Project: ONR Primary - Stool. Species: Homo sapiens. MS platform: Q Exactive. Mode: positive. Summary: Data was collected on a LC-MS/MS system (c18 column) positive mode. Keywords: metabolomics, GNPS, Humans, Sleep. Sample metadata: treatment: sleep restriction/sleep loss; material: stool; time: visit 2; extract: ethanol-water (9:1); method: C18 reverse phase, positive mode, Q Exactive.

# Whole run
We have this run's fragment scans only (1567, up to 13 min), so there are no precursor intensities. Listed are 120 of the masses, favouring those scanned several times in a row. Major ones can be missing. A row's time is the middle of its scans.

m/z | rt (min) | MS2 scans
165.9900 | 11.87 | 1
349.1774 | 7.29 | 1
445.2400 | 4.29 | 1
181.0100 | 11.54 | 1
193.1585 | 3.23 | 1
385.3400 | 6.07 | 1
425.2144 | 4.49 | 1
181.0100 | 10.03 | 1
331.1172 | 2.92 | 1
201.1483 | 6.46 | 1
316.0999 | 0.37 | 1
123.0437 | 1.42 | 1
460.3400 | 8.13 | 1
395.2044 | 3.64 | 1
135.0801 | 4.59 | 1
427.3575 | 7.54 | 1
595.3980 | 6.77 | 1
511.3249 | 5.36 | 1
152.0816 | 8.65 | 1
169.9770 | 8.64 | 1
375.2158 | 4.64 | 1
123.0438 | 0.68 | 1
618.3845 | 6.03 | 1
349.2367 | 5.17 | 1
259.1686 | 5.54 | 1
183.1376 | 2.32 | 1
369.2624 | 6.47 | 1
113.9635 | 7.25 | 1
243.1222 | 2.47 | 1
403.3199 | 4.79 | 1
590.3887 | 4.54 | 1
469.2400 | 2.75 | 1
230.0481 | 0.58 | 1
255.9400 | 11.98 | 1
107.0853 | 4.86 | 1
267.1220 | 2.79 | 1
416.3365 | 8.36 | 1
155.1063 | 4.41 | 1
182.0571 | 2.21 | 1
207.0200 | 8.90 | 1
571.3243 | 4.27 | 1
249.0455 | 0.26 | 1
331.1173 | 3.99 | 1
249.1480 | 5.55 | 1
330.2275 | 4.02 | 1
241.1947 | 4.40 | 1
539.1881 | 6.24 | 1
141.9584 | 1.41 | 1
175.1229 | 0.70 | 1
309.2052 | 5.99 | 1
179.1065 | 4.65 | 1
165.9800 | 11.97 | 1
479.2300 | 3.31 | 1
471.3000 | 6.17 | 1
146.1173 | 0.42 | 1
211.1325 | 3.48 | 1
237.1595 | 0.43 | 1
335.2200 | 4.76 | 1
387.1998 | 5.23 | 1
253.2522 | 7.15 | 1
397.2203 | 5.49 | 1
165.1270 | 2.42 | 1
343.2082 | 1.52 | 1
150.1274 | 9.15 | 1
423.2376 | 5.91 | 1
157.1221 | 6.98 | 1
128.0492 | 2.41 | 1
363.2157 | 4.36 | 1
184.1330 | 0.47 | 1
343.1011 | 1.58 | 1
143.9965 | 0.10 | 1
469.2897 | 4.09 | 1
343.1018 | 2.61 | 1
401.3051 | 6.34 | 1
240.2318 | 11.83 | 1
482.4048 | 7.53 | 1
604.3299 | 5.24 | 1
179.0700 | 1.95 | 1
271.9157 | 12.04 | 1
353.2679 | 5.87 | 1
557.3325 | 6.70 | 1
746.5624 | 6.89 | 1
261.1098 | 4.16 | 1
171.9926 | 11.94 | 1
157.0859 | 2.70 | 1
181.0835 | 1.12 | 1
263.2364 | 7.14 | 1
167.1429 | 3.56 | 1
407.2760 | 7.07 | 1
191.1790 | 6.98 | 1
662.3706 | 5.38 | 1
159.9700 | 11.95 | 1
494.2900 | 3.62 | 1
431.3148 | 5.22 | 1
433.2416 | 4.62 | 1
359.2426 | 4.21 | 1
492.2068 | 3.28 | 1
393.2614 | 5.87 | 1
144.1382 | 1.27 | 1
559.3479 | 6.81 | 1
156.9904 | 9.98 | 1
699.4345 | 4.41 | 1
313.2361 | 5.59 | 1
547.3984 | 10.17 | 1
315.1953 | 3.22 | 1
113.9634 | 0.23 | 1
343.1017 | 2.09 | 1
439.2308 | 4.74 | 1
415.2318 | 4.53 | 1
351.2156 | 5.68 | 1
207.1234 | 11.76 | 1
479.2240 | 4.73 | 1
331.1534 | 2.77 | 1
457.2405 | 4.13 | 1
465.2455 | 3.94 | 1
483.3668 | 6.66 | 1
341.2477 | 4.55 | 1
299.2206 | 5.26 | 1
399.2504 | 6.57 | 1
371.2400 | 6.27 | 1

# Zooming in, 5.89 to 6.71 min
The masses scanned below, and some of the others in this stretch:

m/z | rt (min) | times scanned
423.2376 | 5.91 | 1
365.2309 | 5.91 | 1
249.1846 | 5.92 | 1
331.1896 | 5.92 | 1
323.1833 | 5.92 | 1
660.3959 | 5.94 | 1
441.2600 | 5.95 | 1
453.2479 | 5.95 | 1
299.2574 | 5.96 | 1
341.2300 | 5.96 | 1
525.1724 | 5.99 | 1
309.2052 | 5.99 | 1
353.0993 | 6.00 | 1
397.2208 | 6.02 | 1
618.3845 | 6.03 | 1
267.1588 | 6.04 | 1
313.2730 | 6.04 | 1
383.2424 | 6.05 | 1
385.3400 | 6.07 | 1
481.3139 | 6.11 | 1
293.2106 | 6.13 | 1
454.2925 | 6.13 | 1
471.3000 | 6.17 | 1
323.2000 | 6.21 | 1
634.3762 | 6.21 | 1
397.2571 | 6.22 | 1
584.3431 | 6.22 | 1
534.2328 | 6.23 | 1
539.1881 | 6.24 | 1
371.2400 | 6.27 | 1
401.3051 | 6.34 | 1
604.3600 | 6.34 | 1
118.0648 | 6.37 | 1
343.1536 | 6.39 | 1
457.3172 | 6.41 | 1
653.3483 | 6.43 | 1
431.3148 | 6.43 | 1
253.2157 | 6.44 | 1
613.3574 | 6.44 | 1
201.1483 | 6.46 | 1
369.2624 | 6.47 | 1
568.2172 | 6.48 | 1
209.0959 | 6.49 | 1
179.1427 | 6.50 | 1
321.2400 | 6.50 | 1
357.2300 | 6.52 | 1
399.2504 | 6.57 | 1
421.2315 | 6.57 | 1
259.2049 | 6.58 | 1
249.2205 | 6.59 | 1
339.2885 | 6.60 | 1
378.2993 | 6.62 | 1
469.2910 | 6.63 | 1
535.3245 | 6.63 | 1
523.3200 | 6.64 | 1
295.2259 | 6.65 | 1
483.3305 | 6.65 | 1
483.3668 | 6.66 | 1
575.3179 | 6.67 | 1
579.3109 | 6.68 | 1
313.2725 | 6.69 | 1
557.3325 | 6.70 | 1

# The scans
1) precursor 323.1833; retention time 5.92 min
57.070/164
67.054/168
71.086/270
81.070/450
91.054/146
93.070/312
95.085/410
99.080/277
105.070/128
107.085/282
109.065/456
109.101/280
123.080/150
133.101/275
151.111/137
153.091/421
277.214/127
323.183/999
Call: By mass alone: 153.091 C9H13O2+, 151.111 C10H15O+, 133.101 C10H13+, 123.080 C8H11O+, 109.101 C8H13+, 109.065 C7H9O+, 107.085 C8H11+, 105.070 C8H9+, 99.080 C6H11O+, 95.085 C7H11+, 93.070 C7H9+, 91.054 C7H7+, 81.070 C6H9+, 71.086 C5H11+, 67.054 C5H7+, 57.070 C4H9+. Often a marker: 91.054 (benzyl or tropylium); isomers are possible.

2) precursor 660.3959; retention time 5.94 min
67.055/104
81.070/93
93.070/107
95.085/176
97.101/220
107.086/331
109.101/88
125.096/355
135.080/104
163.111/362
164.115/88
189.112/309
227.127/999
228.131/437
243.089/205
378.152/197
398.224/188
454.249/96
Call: By mass alone: 163.111 C11H15O+, 125.096 C8H13O+, 109.101 C8H13+, 107.086 C8H11+, 97.101 C7H13+, 95.085 C7H11+, 93.070 C7H9+, 81.070 C6H9+, 67.055 C5H7+.

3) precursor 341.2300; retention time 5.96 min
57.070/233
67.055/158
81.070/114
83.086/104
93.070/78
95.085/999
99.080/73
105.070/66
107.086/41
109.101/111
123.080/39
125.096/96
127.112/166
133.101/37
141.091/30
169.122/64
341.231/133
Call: Tentative composition C19H33O5+.
Peaks:
  57.070 C4H9+
  67.055 C5H7+
  81.070 C6H9+
  83.086 C6H11+
  93.070 C7H9+
  95.085 C7H11+
  99.080 C6H11O+
  105.070 C8H9+
  107.086 C8H11+
  109.101 C8H13+
  125.096 C8H13O+
  127.112 C8H15O+
  169.122 C10H17O2+ (C9H16O3 lost)
  341.231 C19H33O5+ (precursor)

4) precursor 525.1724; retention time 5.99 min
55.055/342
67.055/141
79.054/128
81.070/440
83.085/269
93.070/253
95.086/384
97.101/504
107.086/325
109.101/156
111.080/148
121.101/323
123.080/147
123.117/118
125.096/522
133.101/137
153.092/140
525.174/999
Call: Likely formula C26H30O10 ([M+Na]+, ion C26H30NaO10+). Class: Benzene and substituted derivatives. Another ion of the same compound would help confirm this.
Peaks:
  55.055 C4H7+
  67.055 C5H7+
  79.054 C6H7+
  81.070 C6H9+
  83.085 C6H11+
  93.070 C7H9+
  95.086 C7H11+
  97.101 C7H13+
  107.086 C8H11+
  109.101 C8H13+
  111.080 C7H11O+
  121.101 C9H13+
  123.080 C8H11O+
  123.117 C9H15+
  125.096 C8H13O+
  133.101 C10H13+
  153.092 C9H13O2+
  525.174 C26H30NaO10+ (precursor)

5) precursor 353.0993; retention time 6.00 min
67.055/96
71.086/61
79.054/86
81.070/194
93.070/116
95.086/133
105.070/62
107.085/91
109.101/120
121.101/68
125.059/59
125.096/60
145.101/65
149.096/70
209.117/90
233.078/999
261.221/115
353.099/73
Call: Tentative composition C18H18NaO6+.
Peaks:
  67.055 C5H7+
  71.086 C5H11+
  79.054 C6H7+
  81.070 C6H9+
  93.070 C7H9+
  95.086 C7H11+
  105.070 C8H9+
  107.085 C8H11+
  109.101 C8H13+
  121.101 C9H13+
  125.059 C7H9O2+
  125.096 C8H13O+
  145.101 C11H13+
  149.096 C10H13O+
  233.078 C11H14NaO4+ (C7H4O2 lost)
  353.099 C18H18NaO6+ (precursor)

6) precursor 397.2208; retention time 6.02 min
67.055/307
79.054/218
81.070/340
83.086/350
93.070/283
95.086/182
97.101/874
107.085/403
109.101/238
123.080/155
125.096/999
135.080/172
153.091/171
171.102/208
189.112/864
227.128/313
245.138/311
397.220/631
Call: Tentative composition C21H33O7+. Another ion of the same compound would help confirm this.
Peaks:
  67.055 C5H7+
  79.054 C6H7+
  81.070 C6H9+
  83.086 C6H11+
  93.070 C7H9+
  95.086 C7H11+
  97.101 C7H13+
  107.085 C8H11+
  109.101 C8H13+
  123.080 C8H11O+
  125.096 C8H13O+
  135.080 C9H11O+
  153.091 C9H13O2+
  171.102 C9H15O3+
  189.112 C9H17O4+
  227.128 C12H19O4+ (C9H14O3 lost)
  245.138 C12H21O5+ (C9H12O2 lost)
  397.220 C21H33O7+ (precursor)

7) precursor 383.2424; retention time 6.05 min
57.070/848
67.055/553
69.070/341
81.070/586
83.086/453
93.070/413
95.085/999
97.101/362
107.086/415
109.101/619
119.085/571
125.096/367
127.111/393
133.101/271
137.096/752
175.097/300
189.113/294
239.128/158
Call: Tentative composition C21H35O6+.
Peaks:
  57.070 C4H9+
  67.055 C5H7+
  69.070 C5H9+
  81.070 C6H9+
  83.086 C6H11+
  93.070 C7H9+
  95.085 C7H11+
  97.101 C7H13+
  107.086 C8H11+
  109.101 C8H13+
  119.085 C9H11+
  125.096 C8H13O+
  127.111 C8H15O+
  133.101 C10H13+
  137.096 C9H13O+
  175.097 C8H15O4+
  189.113 C9H17O4+ (C12H18O2 lost)
  239.128 C13H19O4+ (C8H16O2 lost)

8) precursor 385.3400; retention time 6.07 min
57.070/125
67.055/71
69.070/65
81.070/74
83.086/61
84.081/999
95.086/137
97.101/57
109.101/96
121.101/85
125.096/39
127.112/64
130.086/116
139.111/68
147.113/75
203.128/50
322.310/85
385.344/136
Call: Likely Lys-C16:0, CCCCCCCCCCCCCCCC(=O)NC(CCCCN)C(=O)O or a close isomer (C22H44N2O3, [M+H]+). Class: Carboxylic acids and derivatives.
Peaks:
  57.070 C4H9+
  67.055 C5H7+
  69.070 C5H9+
  81.070 C6H9+
  83.086 C6H11+
  84.081 C5H10N+
  95.086 C7H11+
  97.101 C7H13+
  109.101 C8H13+
  121.101 C9H13+
  127.112 C8H15O+
  130.086 C6H12NO2+
  139.111 C9H15O+
  147.113 C6H15N2O2+
  322.310 C21H40NO+ (CH5NO2 lost)
  385.344 C22H45N2O3+ (precursor)

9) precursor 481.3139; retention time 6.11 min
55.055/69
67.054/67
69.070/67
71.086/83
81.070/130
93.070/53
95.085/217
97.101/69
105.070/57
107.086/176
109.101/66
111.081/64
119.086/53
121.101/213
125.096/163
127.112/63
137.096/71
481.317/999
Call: By mass alone: 137.096 C9H13O+, 127.112 C8H15O+, 125.096 C8H13O+, 121.101 C9H13+, 119.086 C9H11+, 111.081 C7H11O+, 109.101 C8H13+, 107.086 C8H11+, 105.070 C8H9+, 97.101 C7H13+, 95.085 C7H11+, 93.070 C7H9+, 81.070 C6H9+, 71.086 C5H11+, 69.070 C5H9+, 67.054 C5H7+. Ranked ion formulas (unconfirmed): C27H45O7+, score 0.33. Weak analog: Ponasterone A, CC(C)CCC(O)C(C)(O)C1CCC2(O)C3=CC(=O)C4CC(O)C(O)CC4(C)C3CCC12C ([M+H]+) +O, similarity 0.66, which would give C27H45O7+.

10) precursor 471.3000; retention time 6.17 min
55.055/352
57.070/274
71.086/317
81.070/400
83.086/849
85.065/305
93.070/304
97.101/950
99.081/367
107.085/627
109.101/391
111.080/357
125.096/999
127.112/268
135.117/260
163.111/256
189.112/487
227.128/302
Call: By mass alone: 163.111 C11H15O+, 135.117 C10H15+, 127.112 C8H15O+, 125.096 C8H13O+, 111.080 C7H11O+, 109.101 C8H13+, 107.085 C8H11+, 99.081 C6H11O+, 97.101 C7H13+, 93.070 C7H9+, 85.065 C5H9O+, 83.086 C6H11+, 81.070 C6H9+, 71.086 C5H11+, 57.070 C4H9+, 55.055 C4H7+.

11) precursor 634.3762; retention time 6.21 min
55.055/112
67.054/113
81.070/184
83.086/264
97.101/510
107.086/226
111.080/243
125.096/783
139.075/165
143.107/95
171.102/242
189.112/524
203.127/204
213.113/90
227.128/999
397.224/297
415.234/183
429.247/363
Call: Likely formula C31H52O12 ([M+NH4]+, ion C31H56NO12+).
Peaks:
  55.055 C4H7+
  67.054 C5H7+
  81.070 C6H9+
  83.086 C6H11+
  97.101 C7H13+
  107.086 C8H11+
  111.080 C7H11O+
  125.096 C8H13O+
  139.075 C8H11O2+
  143.107 C8H15O2+
  171.102 C9H15O3+
  189.112 C9H17O4+
  203.127 C10H19O4+
  227.128 C12H19O4+
  429.247 C22H37O8+

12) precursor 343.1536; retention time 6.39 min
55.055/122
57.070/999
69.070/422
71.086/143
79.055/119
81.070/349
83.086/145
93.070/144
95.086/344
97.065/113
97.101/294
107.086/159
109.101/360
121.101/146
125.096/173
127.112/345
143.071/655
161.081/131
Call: Composition C20H23O5+; not identified further.
Peaks:
  55.055 C4H7+
  57.070 C4H9+
  69.070 C5H9+
  71.086 C5H11+
  79.055 C6H7+
  81.070 C6H9+
  83.086 C6H11+
  93.070 C7H9+
  95.086 C7H11+
  97.065 C6H9O+
  97.101 C7H13+
  107.086 C8H11+
  109.101 C8H13+
  121.101 C9H13+
  125.096 C8H13O+
  127.112 C8H15O+
  143.071 C7H11O3+
  161.081 C7H13O4+ (C13H10O lost)

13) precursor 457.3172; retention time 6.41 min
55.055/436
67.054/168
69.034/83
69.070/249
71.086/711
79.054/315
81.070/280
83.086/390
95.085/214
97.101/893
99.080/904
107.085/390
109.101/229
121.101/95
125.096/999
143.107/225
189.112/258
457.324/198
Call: By mass alone: 143.107 C8H15O2+, 125.096 C8H13O+, 121.101 C9H13+, 109.101 C8H13+, 107.085 C8H11+, 99.080 C6H11O+, 97.101 C7H13+, 95.085 C7H11+, 83.086 C6H11+, 81.070 C6H9+, 79.054 C6H7+, 71.086 C5H11+, 69.070 C5H9+, 69.034 C4H5O+, 67.054 C5H7+, 55.055 C4H7+. Ranked ion formulas (unconfirmed): C24H46N2O4P+, score 0.25.

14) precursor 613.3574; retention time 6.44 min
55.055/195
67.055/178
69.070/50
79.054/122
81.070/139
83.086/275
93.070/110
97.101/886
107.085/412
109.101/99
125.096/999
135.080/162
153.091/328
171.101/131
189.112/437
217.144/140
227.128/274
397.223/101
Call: Tentative composition C32H53O11+.
Peaks:
  55.055 C4H7+
  67.055 C5H7+
  69.070 C5H9+
  79.054 C6H7+
  81.070 C6H9+
  83.086 C6H11+
  93.070 C7H9+
  97.101 C7H13+
  107.085 C8H11+
  109.101 C8H13+
  125.096 C8H13O+
  135.080 C9H11O+
  153.091 C9H13O2+
  171.101 C9H15O3+
  189.112 C9H17O4+
  217.144 C11H21O4+
  227.128 C12H19O4+

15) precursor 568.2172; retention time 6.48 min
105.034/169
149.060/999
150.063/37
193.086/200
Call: Likely formula C30H30O10 ([M+NH4]+, ion C30H34NO10+).
Peaks:
  105.034 C7H5O+
  149.060 C9H9O2+
  193.086 C11H13O3+
Ranked candidates for C30H30O10 [M+NH4]+:
  O=C(OCCOCCOC(=O)c1ccccc1C(=O)OCCOCCOC(=O)c1ccccc1)c1ccccc1 (in silico): 19%
  not listed: 81%

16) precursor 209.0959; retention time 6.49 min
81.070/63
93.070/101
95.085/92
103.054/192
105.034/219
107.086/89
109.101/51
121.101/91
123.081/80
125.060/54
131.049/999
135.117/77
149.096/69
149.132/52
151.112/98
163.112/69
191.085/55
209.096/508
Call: Composition C15H13O+; not identified further.
Peaks:
  93.070 C7H9+ (C8H4O lost)
  103.054 C8H7+ (C7H6O lost)
  105.034 C7H5O+ (C8H8 lost)
  131.049 C9H7O+ (C6H6 lost)
  191.085 C15H11+ (H2O lost)
  209.096 C15H13O+ (precursor)

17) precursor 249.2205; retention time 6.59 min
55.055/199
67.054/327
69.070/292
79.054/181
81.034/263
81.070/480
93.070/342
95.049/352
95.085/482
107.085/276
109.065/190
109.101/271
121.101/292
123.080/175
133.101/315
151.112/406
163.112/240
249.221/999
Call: Composition C17H29O+; not identified further.
Peaks:
  55.055 C4H7+ (C13H22O lost)
  67.054 C5H7+ (C12H22O lost)
  69.070 C5H9+ (C12H20O lost)
  79.054 C6H7+ (C11H22O lost)
  81.034 C5H5O+ (C12H24 lost)
  81.070 C6H9+ (C11H20O lost)
  93.070 C7H9+ (C10H20O lost)
  95.049 C6H7O+ (C11H22 lost)
  95.085 C7H11+ (C10H18O lost)
  107.085 C8H11+ (C9H18O lost)
  109.065 C7H9O+ (C10H20 lost)
  109.101 C8H13+ (C9H16O lost)
  121.101 C9H13+ (C8H16O lost)
  123.080 C8H11O+ (C9H18 lost)
  133.101 C10H13+ (C7H16O lost)
  151.112 C10H15O+ (C7H14 lost)
  163.112 C11H15O+ (C6H14 lost)
  249.221 C17H29O+ (precursor)

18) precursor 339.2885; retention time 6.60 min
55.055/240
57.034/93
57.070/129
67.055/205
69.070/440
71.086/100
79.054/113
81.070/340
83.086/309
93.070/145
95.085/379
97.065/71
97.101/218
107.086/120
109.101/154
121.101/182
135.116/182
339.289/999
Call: Composition C21H39O3+; not identified further. Class: Glycerolipids.
Peaks:
  55.055 C4H7+
  57.034 C3H5O+
  57.070 C4H9+
  67.055 C5H7+
  69.070 C5H9+
  71.086 C5H11+
  79.054 C6H7+
  81.070 C6H9+
  83.086 C6H11+
  93.070 C7H9+
  95.085 C7H11+
  97.065 C6H9O+
  97.101 C7H13+
  107.086 C8H11+
  109.101 C8H13+
  121.101 C9H13+
  135.116 C10H15+
  339.289 C21H39O3+ (precursor)

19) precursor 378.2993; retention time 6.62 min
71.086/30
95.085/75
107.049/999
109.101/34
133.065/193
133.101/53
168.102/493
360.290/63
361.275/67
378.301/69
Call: Composition C23H40NO3+; not identified further. Class: Benzene and substituted derivatives.
Peaks:
  95.085 C7H11+
  107.049 C7H7O+
  133.065 C9H9O+
  133.101 C10H13+
  168.102 C9H14NO2+
  360.290 C23H38NO2+ (H2O lost)
  378.301 C23H40NO3+ (precursor)

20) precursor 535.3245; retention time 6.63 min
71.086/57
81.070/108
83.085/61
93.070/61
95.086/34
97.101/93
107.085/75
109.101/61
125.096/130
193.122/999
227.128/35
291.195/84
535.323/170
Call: Tentative composition C28H48NaO8+. Another ion of the same compound would help confirm this.
Peaks:
  71.086 C5H11+
  81.070 C6H9+
  83.085 C6H11+
  93.070 C7H9+
  97.101 C7H13+
  107.085 C8H11+
  109.101 C8H13+
  125.096 C8H13O+
  193.122 C12H17O2+
  291.195 C18H27O3+
  535.323 C28H48NaO8+ (precursor)

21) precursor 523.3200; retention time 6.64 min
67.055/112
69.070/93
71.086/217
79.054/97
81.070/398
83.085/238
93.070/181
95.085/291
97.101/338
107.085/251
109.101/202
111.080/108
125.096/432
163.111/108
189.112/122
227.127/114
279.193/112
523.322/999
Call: By mass alone: 163.111 C11H15O+, 125.096 C8H13O+, 111.080 C7H11O+, 109.101 C8H13+, 107.085 C8H11+, 97.101 C7H13+, 95.085 C7H11+, 93.070 C7H9+, 83.085 C6H11+, 81.070 C6H9+, 79.054 C6H7+, 71.086 C5H11+, 69.070 C5H9+, 67.055 C5H7+. Ranked ion formulas (unconfirmed): C28H47N2O5S+, score 0.10.

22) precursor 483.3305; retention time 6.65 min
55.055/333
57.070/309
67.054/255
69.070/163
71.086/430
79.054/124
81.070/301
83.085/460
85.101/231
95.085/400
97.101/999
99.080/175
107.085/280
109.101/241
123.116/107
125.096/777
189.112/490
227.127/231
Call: Ranked ion formulas (unconfirmed): C27H47O7+, score 0.90. The first would be C27H46O7 as [M+H]+. Under C27H47O7+: assigned ions: 227.127 C12H19O4+, 189.112 C9H17O4+, 125.096 C8H13O+, 123.116 C9H15+, 109.101 C8H13+, 107.085 C8H11+, 99.080 C6H11O+, 97.101 C7H13+, 95.085 C7H11+, 85.101 C6H13+, 83.085 C6H11+, 81.070 C6H9+, 79.054 C6H7+, 71.086 C5H11+, 69.070 C5H9+, 67.054 C5H7+, 57.070 C4H9+, 55.055 C4H7+.

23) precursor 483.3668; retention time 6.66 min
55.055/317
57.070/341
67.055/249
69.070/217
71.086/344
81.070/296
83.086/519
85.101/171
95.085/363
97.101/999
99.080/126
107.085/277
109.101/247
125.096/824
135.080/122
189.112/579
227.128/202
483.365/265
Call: Formula C28H50O6 ([M+H]+), rings plus double bonds: 4. No structure assigned.
Peaks:
  55.055 C4H7+
  57.070 C4H9+
  67.055 C5H7+
  69.070 C5H9+
  71.086 C5H11+
  81.070 C6H9+
  83.086 C6H11+
  85.101 C6H13+
  95.085 C7H11+
  97.101 C7H13+
  99.080 C6H11O+
  107.085 C8H11+
  109.101 C8H13+
  125.096 C8H13O+
  135.080 C9H11O+
  189.112 C9H17O4+
  227.128 C12H19O4+
  483.365 C28H51O6+ (precursor)

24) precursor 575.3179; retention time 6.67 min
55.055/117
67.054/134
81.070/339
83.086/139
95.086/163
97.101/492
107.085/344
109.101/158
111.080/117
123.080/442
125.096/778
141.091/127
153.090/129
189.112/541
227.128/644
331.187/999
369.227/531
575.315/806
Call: By mass alone: 141.091 C8H13O2+, 125.096 C8H13O+, 123.080 C8H11O+, 111.080 C7H11O+, 109.101 C8H13+, 107.085 C8H11+, 97.101 C7H13+, 95.086 C7H11+, 83.086 C6H11+, 81.070 C6H9+, 67.054 C5H7+, 55.055 C4H7+. Ranked ion formulas (unconfirmed): C30H48NaO9+, score 0.23.

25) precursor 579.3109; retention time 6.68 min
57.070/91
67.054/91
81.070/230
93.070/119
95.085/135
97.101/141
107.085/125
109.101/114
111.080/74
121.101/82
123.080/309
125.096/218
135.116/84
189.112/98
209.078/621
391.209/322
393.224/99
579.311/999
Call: Likely formula C29H48O10 ([M+Na]+, ion C29H48NaO10+). Another ion of the same compound would help confirm this.
Peaks:
  57.070 C4H9+
  67.054 C5H7+
  81.070 C6H9+
  93.070 C7H9+
  95.085 C7H11+
  97.101 C7H13+
  107.085 C8H11+
  109.101 C8H13+
  111.080 C7H11O+
  121.101 C9H13+
  123.080 C8H11O+
  125.096 C8H13O+
  135.116 C10H15+
  189.112 C9H17O4+
  209.078 C9H14NaO4+
  391.209 C20H32NaO6+ (C9H16O4 lost)
  393.224 C20H34NaO6+ (C9H14O4 lost)
  579.311 C29H48NaO10+ (precursor)

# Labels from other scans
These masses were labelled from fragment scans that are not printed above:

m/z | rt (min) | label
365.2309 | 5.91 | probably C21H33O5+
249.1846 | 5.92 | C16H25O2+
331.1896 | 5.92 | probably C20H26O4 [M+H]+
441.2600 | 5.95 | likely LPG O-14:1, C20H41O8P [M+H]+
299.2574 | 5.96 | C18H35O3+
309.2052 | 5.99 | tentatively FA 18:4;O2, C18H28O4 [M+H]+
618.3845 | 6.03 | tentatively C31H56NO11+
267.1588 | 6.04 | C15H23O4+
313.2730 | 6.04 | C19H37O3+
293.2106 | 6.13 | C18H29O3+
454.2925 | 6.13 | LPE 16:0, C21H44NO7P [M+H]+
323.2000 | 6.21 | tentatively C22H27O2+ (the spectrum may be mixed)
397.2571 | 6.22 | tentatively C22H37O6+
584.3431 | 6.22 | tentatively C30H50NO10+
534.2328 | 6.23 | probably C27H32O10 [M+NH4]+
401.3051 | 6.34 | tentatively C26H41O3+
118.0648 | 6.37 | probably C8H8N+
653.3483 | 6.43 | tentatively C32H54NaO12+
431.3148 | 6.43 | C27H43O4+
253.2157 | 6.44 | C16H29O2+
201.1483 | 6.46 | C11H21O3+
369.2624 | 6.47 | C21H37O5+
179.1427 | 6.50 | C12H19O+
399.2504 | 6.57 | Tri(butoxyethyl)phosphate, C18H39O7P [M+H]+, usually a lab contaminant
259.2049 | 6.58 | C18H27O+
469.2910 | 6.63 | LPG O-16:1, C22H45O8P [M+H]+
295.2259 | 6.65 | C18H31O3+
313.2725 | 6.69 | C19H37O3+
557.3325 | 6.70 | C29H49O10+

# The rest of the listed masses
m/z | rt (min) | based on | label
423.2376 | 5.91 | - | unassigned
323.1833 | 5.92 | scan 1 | unassigned
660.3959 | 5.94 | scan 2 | unassigned
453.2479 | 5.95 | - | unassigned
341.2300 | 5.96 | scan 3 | tentatively C19H33O5+
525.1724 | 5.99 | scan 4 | probably C26H30O10 [M+Na]+
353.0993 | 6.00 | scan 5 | tentatively C18H18NaO6+
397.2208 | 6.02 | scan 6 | tentatively C21H33O7+
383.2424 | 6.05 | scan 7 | tentatively C21H35O6+
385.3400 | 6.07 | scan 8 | likely Lys-C16:0 or an isomer, C22H44N2O3 [M+H]+
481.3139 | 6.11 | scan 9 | unassigned
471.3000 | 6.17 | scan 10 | unassigned
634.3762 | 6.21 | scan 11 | probably C31H52O12 [M+NH4]+
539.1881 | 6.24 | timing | probably [M+Na]+ of the molecule that gives 534.2328 (C27H32O10)
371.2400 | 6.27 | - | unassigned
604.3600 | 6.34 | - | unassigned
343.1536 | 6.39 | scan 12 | C20H23O5+
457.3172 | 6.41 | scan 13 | unassigned
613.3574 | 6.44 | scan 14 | tentatively C32H53O11+
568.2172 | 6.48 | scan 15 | probably C30H30O10 [M+NH4]+
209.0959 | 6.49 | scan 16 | C15H13O+
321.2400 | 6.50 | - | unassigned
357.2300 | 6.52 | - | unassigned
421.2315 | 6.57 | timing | probably [M+Na]+ of the molecule that gives 399.2504 (Tri(butoxyethyl)phosphate), usually a lab contaminant
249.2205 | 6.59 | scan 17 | C17H29O+
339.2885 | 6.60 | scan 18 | C21H39O3+
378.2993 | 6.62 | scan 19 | C23H40NO3+
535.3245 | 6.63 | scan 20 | tentatively C28H48NaO8+
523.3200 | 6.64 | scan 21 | unassigned
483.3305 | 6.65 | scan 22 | unassigned
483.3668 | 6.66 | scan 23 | probably C28H50O6 [M+H]+
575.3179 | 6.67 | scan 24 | unassigned
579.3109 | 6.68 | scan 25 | probably C29H48O10 [M+Na]+

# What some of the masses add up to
- At 6.23 min, 2 masses probably come from one molecule, C27H32O10: 534.2328 [M+NH4]+ and 539.1881 [M+Na]+.
- At 6.57 min, 2 masses probably come from one molecule, Tri(butoxyethyl)phosphate (C18H39O7P), usually a lab contaminant: 399.2504 [M+H]+ and 421.2315 [M+Na]+.